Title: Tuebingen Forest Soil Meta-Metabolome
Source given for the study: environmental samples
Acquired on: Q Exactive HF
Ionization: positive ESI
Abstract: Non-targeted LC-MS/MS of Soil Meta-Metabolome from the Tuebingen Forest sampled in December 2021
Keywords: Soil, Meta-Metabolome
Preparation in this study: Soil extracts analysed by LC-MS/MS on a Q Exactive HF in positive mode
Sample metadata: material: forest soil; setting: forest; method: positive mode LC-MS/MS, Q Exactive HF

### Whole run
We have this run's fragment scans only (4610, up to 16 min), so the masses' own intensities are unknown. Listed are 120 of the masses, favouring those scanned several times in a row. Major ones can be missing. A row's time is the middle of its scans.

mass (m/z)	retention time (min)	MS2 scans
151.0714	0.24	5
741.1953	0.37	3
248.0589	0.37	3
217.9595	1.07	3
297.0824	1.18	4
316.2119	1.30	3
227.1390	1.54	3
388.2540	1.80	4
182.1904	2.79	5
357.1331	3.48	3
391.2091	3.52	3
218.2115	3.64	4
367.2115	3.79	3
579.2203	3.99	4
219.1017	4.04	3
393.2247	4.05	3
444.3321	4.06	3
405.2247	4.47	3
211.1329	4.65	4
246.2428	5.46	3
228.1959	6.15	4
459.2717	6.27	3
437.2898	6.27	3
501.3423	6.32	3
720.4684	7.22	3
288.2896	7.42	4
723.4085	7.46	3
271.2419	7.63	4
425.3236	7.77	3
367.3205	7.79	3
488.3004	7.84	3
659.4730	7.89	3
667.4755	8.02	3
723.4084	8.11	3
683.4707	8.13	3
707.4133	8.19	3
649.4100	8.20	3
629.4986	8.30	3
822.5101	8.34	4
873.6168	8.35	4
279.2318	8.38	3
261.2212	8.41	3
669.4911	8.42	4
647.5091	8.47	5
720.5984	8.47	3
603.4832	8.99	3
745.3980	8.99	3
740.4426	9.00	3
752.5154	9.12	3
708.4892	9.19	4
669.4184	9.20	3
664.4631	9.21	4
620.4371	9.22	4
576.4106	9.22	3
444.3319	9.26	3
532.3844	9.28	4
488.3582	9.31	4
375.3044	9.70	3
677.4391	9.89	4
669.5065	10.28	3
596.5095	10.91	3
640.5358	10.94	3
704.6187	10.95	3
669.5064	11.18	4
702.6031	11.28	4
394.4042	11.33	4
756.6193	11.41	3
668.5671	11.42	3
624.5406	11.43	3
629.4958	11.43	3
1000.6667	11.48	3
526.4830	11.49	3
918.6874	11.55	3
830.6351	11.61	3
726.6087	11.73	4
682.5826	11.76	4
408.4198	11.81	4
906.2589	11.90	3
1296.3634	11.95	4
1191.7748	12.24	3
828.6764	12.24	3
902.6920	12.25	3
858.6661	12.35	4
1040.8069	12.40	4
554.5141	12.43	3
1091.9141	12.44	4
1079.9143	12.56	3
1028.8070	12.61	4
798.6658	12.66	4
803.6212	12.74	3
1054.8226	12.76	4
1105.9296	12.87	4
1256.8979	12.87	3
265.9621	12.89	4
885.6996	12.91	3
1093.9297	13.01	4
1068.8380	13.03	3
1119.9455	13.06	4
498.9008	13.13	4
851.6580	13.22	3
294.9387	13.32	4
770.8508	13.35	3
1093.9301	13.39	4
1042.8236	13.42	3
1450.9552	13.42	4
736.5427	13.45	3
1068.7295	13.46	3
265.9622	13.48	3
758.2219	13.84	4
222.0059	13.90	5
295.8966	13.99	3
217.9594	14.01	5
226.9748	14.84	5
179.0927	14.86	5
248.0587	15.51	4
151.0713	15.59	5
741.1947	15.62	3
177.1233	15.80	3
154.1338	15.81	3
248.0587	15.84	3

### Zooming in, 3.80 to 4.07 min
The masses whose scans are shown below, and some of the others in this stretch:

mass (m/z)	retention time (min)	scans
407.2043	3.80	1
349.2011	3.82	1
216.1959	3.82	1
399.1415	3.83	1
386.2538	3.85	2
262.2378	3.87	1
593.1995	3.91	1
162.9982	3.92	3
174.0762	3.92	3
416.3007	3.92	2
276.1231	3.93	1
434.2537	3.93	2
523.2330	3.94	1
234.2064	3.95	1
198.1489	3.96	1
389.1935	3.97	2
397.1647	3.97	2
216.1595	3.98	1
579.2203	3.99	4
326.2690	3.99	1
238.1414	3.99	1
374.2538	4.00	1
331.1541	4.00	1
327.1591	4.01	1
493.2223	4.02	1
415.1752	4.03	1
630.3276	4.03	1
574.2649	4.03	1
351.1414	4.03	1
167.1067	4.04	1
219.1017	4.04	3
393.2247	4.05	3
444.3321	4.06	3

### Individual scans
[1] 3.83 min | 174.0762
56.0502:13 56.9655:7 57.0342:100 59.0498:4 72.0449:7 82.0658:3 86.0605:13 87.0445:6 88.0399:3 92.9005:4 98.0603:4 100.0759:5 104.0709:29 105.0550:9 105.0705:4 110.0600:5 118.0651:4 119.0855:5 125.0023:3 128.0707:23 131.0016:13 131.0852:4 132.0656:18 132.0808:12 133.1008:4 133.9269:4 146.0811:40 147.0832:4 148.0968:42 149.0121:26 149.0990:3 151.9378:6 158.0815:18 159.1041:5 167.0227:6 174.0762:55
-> The ion is C7H12NO4+. Estimated probability 0.98.
Annotated peaks: m/z 174.0762 C7H12NO4+ precursor | m/z 146.0811 C6H12NO3+ loss of CO | m/z 132.0656 C5H10NO3+ loss of C2H2O | m/z 128.0707 C6H10NO2+ loss of CH2O2 | m/z 110.0600 C6H8NO+ loss of CH2O2 + H2O | m/z 105.0550 C4H9O3+ loss of C3H3NO | m/z 104.0709 C4H10NO2+ loss of C3H2O2 | m/z 100.0759 C5H10NO+ loss of C2H2O3 | m/z 98.0603 C5H8NO+ loss of C2H4O3 | m/z 87.0445 C4H7O2+ loss of C3H5NO2 | m/z 86.0605 C4H8NO+ loss of C3H4O3 | m/z 72.0449 C3H6NO+ loss of C4H6O3 | m/z 59.0498 C3H7O+ loss of C4H5NO3 | m/z 57.0342 C3H5O+ loss of C4H7NO3 | m/z 56.0502 C3H6N+ loss of C4H6O4

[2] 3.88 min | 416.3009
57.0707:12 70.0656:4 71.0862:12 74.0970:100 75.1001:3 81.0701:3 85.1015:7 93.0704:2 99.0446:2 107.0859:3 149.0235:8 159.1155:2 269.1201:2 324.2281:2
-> The ion is C22H42NO6+. Estimated probability 0.92.
Annotated peaks: m/z 149.0235 C8H5O3+ | m/z 85.1015 C6H13+ | m/z 74.0970 C4H12N+ | m/z 71.0862 C5H11+ | m/z 57.0707 C4H9+

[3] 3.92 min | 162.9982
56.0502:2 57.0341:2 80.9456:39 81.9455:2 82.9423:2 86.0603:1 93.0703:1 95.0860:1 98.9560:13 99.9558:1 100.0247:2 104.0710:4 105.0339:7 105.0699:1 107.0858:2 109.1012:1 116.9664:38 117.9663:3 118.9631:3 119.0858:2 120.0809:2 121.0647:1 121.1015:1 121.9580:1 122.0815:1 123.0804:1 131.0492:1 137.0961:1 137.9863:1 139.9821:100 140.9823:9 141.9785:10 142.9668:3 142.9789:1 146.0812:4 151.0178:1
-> Likely inorganic or metal-containing ion. Estimated probability 0.80.

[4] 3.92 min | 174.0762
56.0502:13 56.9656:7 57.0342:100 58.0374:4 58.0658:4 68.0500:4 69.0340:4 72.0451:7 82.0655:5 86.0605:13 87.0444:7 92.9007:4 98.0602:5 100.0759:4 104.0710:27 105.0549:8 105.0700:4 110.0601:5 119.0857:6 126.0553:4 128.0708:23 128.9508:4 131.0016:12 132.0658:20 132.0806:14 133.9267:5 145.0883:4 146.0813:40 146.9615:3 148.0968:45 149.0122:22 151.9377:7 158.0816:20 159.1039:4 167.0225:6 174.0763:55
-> The ion is C7H12NO4+. Estimated probability 0.98.
Annotated peaks: m/z 174.0763 C7H12NO4+ precursor | m/z 146.0813 C6H12NO3+ loss of CO | m/z 132.0658 C5H10NO3+ loss of C2H2O | m/z 128.0708 C6H10NO2+ loss of CH2O2 | m/z 110.0601 C6H8NO+ loss of CH2O2 + H2O | m/z 105.0549 C4H9O3+ loss of C3H3NO | m/z 104.0710 C4H10NO2+ loss of C3H2O2 | m/z 100.0759 C5H10NO+ loss of C2H2O3 | m/z 98.0602 C5H8NO+ loss of C2H4O3 | m/z 87.0444 C4H7O2+ loss of C3H5NO2 | m/z 86.0605 C4H8NO+ loss of C3H4O3 | m/z 82.0655 C5H8N+ loss of C2H4O4 | m/z 72.0451 C3H6NO+ loss of C4H6O3 | m/z 69.0340 C4H5O+ loss of C3H7NO3 | m/z 57.0342 C3H5O+ loss of C4H7NO3 | m/z 56.0502 C3H6N+ loss of C4H6O4

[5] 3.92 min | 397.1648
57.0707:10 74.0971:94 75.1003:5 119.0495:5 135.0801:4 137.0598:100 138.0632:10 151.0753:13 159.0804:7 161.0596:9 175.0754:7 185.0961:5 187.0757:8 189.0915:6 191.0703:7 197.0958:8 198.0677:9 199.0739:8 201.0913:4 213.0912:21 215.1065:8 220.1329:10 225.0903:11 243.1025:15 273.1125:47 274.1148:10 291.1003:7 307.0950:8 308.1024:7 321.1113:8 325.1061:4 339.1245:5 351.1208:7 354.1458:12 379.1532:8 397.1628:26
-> The ion is C23H25O6+. Estimated probability 0.98.
Annotated peaks: m/z 397.1628 C23H25O6+ precursor | m/z 354.1458 C21H22O5+• | m/z 273.1125 C16H17O4+ loss of C7H8O2 | m/z 243.1025 C15H15O3+ loss of C8H10O3 | m/z 225.0903 C15H13O2+ loss of C8H12O4 | m/z 215.1065 C14H15O2+ loss of C9H10O4 | m/z 213.0912 C14H13O2+ loss of C9H12O4 | m/z 201.0913 C13H13O2+ loss of C10H12O4 | m/z 197.0958 C14H13O+ | m/z 191.0703 C11H11O3+ | m/z 189.0915 C12H13O2+ | m/z 187.0757 C12H11O2+ | m/z 185.0961 C13H13O+ | m/z 175.0754 C11H11O2+ | m/z 161.0596 C10H9O2+ | m/z 159.0804 C11H11O+ | m/z 151.0753 C9H11O2+ | m/z 137.0598 C8H9O2+ | m/z 135.0801 C9H11O+ | m/z 119.0495 C8H7O+ | m/z 57.0707 C4H9+

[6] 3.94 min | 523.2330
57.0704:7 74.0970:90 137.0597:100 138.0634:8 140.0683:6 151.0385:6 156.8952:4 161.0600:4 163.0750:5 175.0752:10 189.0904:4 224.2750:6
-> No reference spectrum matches. No confident formula. Low-mass fragments fit 74.0970 C4H12N+, 57.0704 C4H9+.

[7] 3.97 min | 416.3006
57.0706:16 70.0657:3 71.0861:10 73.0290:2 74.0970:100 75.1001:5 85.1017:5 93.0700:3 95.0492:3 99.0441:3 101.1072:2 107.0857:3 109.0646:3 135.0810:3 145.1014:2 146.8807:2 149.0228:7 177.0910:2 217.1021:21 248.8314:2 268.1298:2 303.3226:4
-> The ion is C22H42NO6+. Estimated probability 0.92.
Annotated peaks: m/z 149.0228 C8H5O3+ | m/z 85.1017 C6H13+ | m/z 74.0970 C4H12N+ | m/z 71.0861 C5H11+ | m/z 57.0706 C4H9+

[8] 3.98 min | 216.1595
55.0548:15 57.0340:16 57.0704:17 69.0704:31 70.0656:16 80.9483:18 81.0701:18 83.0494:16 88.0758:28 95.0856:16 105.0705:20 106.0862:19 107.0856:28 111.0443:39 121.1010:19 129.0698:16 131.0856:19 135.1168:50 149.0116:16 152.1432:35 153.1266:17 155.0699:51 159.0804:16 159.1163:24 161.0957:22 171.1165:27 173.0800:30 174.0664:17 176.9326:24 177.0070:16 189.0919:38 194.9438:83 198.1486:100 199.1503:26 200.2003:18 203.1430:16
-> The ion is C11H22NO3+. Estimated probability 0.99.
Annotated peaks: m/z 198.1486 C11H20NO2+ loss of H2O | m/z 153.1266 C10H17O+ loss of CH5NO2 | m/z 152.1432 C10H18N+ loss of CH2O2 + H2O | m/z 131.0856 C10H11+ | m/z 111.0443 C6H7O2+ | m/z 107.0856 C8H11+ | m/z 105.0705 C8H9+ | m/z 95.0856 C7H11+ loss of C4H11NO3 | m/z 83.0494 C5H7O+ loss of C6H15NO2 | m/z 81.0701 C6H9+ loss of C5H13NO3 | m/z 69.0704 C5H9+ loss of C6H13NO3 | m/z 57.0704 C4H9+ loss of C7H13NO3 | m/z 57.0340 C3H5O+ loss of C8H17NO2 | m/z 55.0548 C4H7+ loss of C7H15NO3

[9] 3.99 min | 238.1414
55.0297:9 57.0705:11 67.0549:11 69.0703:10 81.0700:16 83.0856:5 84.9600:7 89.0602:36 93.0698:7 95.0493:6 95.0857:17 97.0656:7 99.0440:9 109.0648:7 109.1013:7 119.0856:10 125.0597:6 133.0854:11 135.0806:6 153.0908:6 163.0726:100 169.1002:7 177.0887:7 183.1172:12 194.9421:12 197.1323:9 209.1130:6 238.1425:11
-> The ion is C11H21NNaO3+. Another ion of the same compound would help confirm this. Estimated probability 0.95.
Annotated peaks: m/z 238.1425 C11H21NNaO3+ precursor | m/z 177.0887 C9H14NaO2+ loss of C2H7NO | m/z 163.0726 C8H12NaO2+ loss of C3H9NO | m/z 153.0908 C9H13O2+ | m/z 135.0806 C9H11O+ | m/z 125.0597 C7H9O2+ | m/z 119.0856 C9H11+ | m/z 109.1013 C8H13+ loss of C3H8NNaO3 | m/z 109.0648 C7H9O+ | m/z 99.0440 C5H7O2+ loss of C6H14NNaO | m/z 97.0656 C6H9O+ loss of C5H12NNaO2 | m/z 95.0857 C7H11+ loss of C4H10NNaO3 | m/z 95.0493 C6H7O+ | m/z 93.0698 C7H9+ | m/z 83.0856 C6H11+ loss of C5H10NNaO3 | m/z 81.0700 C6H9+ loss of C5H12NNaO3 | m/z 69.0703 C5H9+ loss of C6H12NNaO3 | m/z 67.0549 C5H7+ loss of C6H14NNaO3 | m/z 57.0705 C4H9+ loss of C7H12NNaO3

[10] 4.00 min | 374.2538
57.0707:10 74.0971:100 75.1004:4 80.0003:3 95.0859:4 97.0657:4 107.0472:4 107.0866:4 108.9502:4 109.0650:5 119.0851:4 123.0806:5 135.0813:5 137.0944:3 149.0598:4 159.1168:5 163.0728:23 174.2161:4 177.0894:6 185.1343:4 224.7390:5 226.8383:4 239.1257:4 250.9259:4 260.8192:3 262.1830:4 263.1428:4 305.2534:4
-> Best ion formula, uncertain: C19H36NO6+. Another ion of the same compound would help confirm this. Estimated probability 0.69.
Annotated peaks: m/z 149.0598 C9H9O2+ | m/z 135.0813 C9H11O+ | m/z 123.0806 C8H11O+ | m/z 109.0650 C7H9O+ | m/z 107.0866 C8H11+ | m/z 97.0657 C6H9O+ | m/z 95.0859 C7H11+ | m/z 74.0971 C4H12N+ | m/z 57.0707 C4H9+

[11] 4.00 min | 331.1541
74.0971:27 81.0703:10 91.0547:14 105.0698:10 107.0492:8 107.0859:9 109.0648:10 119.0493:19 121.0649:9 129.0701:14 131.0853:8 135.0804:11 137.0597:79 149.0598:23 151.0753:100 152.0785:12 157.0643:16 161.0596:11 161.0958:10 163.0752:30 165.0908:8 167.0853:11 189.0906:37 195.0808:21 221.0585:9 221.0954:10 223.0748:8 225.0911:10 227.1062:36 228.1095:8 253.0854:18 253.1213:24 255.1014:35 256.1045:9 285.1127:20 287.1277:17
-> Ion C19H23O5+, likely [M+H]+ of C19H22O5; structure open. Estimated probability 0.93.
Annotated peaks: m/z 287.1277 C17H19O4+ loss of C2H4O | m/z 285.1127 C17H17O4+ loss of C2H6O | m/z 255.1014 C16H15O3+ loss of C3H8O2 | m/z 253.0854 C16H13O3+ | m/z 227.1062 C15H15O2+ loss of C4H8O3 | m/z 225.0911 C15H13O2+ loss of C4H10O3 | m/z 221.0954 C16H13O+ | m/z 195.0808 C14H11O+ loss of C5H12O4 | m/z 189.0906 C12H13O2+ loss of C7H10O3 | m/z 167.0853 C13H11+ loss of C6H12O5 | m/z 165.0908 C10H13O2+ loss of C9H10O3 | m/z 163.0752 C10H11O2+ loss of C9H12O3 | m/z 161.0958 C11H13O+ loss of C8H10O4 | m/z 161.0596 C10H9O2+ loss of C9H14O3 | m/z 157.0643 C11H9O+ loss of C8H14O4 | m/z 151.0753 C9H11O2+ loss of C10H12O3 | m/z 149.0598 C9H9O2+ loss of C10H14O3 | m/z 137.0597 C8H9O2+ loss of C11H14O3 | m/z 135.0804 C9H11O+ loss of C10H12O4 | m/z 131.0853 C10H11+ | m/z 129.0701 C10H9+ | m/z 121.0649 C8H9O+ | m/z 119.0493 C8H7O+ | m/z 109.0648 C7H9O+ | m/z 107.0859 C8H11+ | m/z 107.0492 C7H7O+ | m/z 105.0698 C8H9+ | m/z 91.0547 C7H7+ | m/z 81.0703 C6H9+

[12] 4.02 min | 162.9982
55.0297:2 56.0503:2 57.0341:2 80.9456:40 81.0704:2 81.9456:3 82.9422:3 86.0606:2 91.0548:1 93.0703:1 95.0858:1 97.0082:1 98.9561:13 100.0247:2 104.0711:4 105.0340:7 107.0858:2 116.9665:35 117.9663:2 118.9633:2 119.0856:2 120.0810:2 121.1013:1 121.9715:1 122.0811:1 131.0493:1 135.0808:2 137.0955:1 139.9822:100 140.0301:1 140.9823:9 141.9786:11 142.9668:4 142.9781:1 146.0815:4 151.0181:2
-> Likely inorganic or metal-containing ion. Estimated probability 0.80.

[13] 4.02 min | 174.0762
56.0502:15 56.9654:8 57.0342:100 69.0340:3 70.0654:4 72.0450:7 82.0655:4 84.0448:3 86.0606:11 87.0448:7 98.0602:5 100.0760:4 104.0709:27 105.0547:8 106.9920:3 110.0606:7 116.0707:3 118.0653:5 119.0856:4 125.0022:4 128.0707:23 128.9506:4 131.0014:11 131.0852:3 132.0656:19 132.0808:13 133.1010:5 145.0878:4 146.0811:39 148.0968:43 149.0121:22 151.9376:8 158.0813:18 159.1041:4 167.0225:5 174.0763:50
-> The ion is C7H12NO4+. Estimated probability 0.98.
Annotated peaks: m/z 174.0763 C7H12NO4+ precursor | m/z 146.0811 C6H12NO3+ loss of CO | m/z 132.0656 C5H10NO3+ loss of C2H2O | m/z 128.0707 C6H10NO2+ loss of CH2O2 | m/z 110.0606 C6H8NO+ loss of CH2O2 + H2O | m/z 105.0547 C4H9O3+ loss of C3H3NO | m/z 104.0709 C4H10NO2+ loss of C3H2O2 | m/z 98.0602 C5H8NO+ loss of C2H4O3 | m/z 87.0448 C4H7O2+ loss of C3H5NO2 | m/z 86.0606 C4H8NO+ loss of C3H4O3 | m/z 72.0450 C3H6NO+ loss of C4H6O3 | m/z 57.0342 C3H5O+ loss of C4H7NO3 | m/z 56.0502 C3H6N+ loss of C4H6O4

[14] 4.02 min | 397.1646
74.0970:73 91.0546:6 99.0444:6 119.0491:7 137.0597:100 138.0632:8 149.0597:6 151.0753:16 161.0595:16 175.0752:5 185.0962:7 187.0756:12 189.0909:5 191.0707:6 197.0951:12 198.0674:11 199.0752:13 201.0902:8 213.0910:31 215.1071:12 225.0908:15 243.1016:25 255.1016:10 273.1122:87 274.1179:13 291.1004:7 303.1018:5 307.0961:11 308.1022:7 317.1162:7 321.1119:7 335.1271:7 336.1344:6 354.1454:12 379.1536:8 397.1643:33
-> The ion is C23H25O6+. Estimated probability 0.98.
Annotated peaks: m/z 397.1643 C23H25O6+ precursor | m/z 379.1536 C23H23O5+ loss of H2O | m/z 321.1119 C20H17O4+ loss of C3H8O2 | m/z 307.0961 C19H15O4+ loss of C4H10O2 | m/z 303.1018 C20H15O3+ | m/z 273.1122 C16H17O4+ loss of C7H8O2 | m/z 255.1016 C16H15O3+ loss of C7H10O3 | m/z 243.1016 C15H15O3+ loss of C8H10O3 | m/z 225.0908 C15H13O2+ loss of C8H12O4 | m/z 215.1071 C14H15O2+ loss of C9H10O4 | m/z 213.0910 C14H13O2+ loss of C9H12O4 | m/z 199.0752 C13H11O2+ loss of C10H14O4 | m/z 198.0674 C13H10O2+• | m/z 191.0707 C11H11O3+ | m/z 189.0909 C12H13O2+ | m/z 187.0756 C12H11O2+ | m/z 185.0962 C13H13O+ | m/z 175.0752 C11H11O2+ | m/z 161.0595 C10H9O2+ | m/z 151.0753 C9H11O2+ | m/z 149.0597 C9H9O2+ | m/z 137.0597 C8H9O2+ | m/z 119.0491 C8H7O+ | m/z 99.0444 C5H7O2+ | m/z 91.0546 C7H7+

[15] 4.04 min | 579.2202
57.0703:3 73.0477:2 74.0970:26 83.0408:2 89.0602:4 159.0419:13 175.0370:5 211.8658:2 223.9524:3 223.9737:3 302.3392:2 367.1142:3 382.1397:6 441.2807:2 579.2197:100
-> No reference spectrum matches. No confident formula. Low-mass fragments fit 89.0602 C4H9O2+, 57.0703 C4H9+.

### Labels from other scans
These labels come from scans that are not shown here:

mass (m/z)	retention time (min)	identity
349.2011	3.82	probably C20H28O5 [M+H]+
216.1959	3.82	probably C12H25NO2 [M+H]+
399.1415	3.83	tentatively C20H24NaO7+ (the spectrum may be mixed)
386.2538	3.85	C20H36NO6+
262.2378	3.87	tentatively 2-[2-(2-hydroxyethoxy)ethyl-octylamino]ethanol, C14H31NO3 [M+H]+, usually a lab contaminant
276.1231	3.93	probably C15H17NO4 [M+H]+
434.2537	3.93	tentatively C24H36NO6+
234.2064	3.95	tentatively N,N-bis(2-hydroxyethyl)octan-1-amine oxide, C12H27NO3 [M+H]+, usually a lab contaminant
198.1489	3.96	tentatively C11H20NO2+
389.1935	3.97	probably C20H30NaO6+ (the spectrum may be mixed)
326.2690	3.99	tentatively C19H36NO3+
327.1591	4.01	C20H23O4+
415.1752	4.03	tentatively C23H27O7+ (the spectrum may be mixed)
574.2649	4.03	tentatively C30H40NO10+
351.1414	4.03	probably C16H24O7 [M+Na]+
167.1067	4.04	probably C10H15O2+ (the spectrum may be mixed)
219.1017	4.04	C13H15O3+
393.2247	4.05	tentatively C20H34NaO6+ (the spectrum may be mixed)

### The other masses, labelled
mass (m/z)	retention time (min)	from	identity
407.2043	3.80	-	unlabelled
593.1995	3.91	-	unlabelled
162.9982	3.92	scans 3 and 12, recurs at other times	probably an inorganic or metal-containing ion (perhaps background, or a peak's tail)
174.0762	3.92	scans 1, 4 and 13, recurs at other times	C7H12NO4+ (perhaps background, or a peak's tail)
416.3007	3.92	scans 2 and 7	C22H42NO6+
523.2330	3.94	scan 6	unlabelled
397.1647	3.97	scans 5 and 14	C23H25O6+
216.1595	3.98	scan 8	C11H22NO3+
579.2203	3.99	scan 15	unlabelled
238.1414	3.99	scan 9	probably C11H21NNaO3+
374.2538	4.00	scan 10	tentatively C19H36NO6+
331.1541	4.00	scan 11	probably C19H22O5 [M+H]+
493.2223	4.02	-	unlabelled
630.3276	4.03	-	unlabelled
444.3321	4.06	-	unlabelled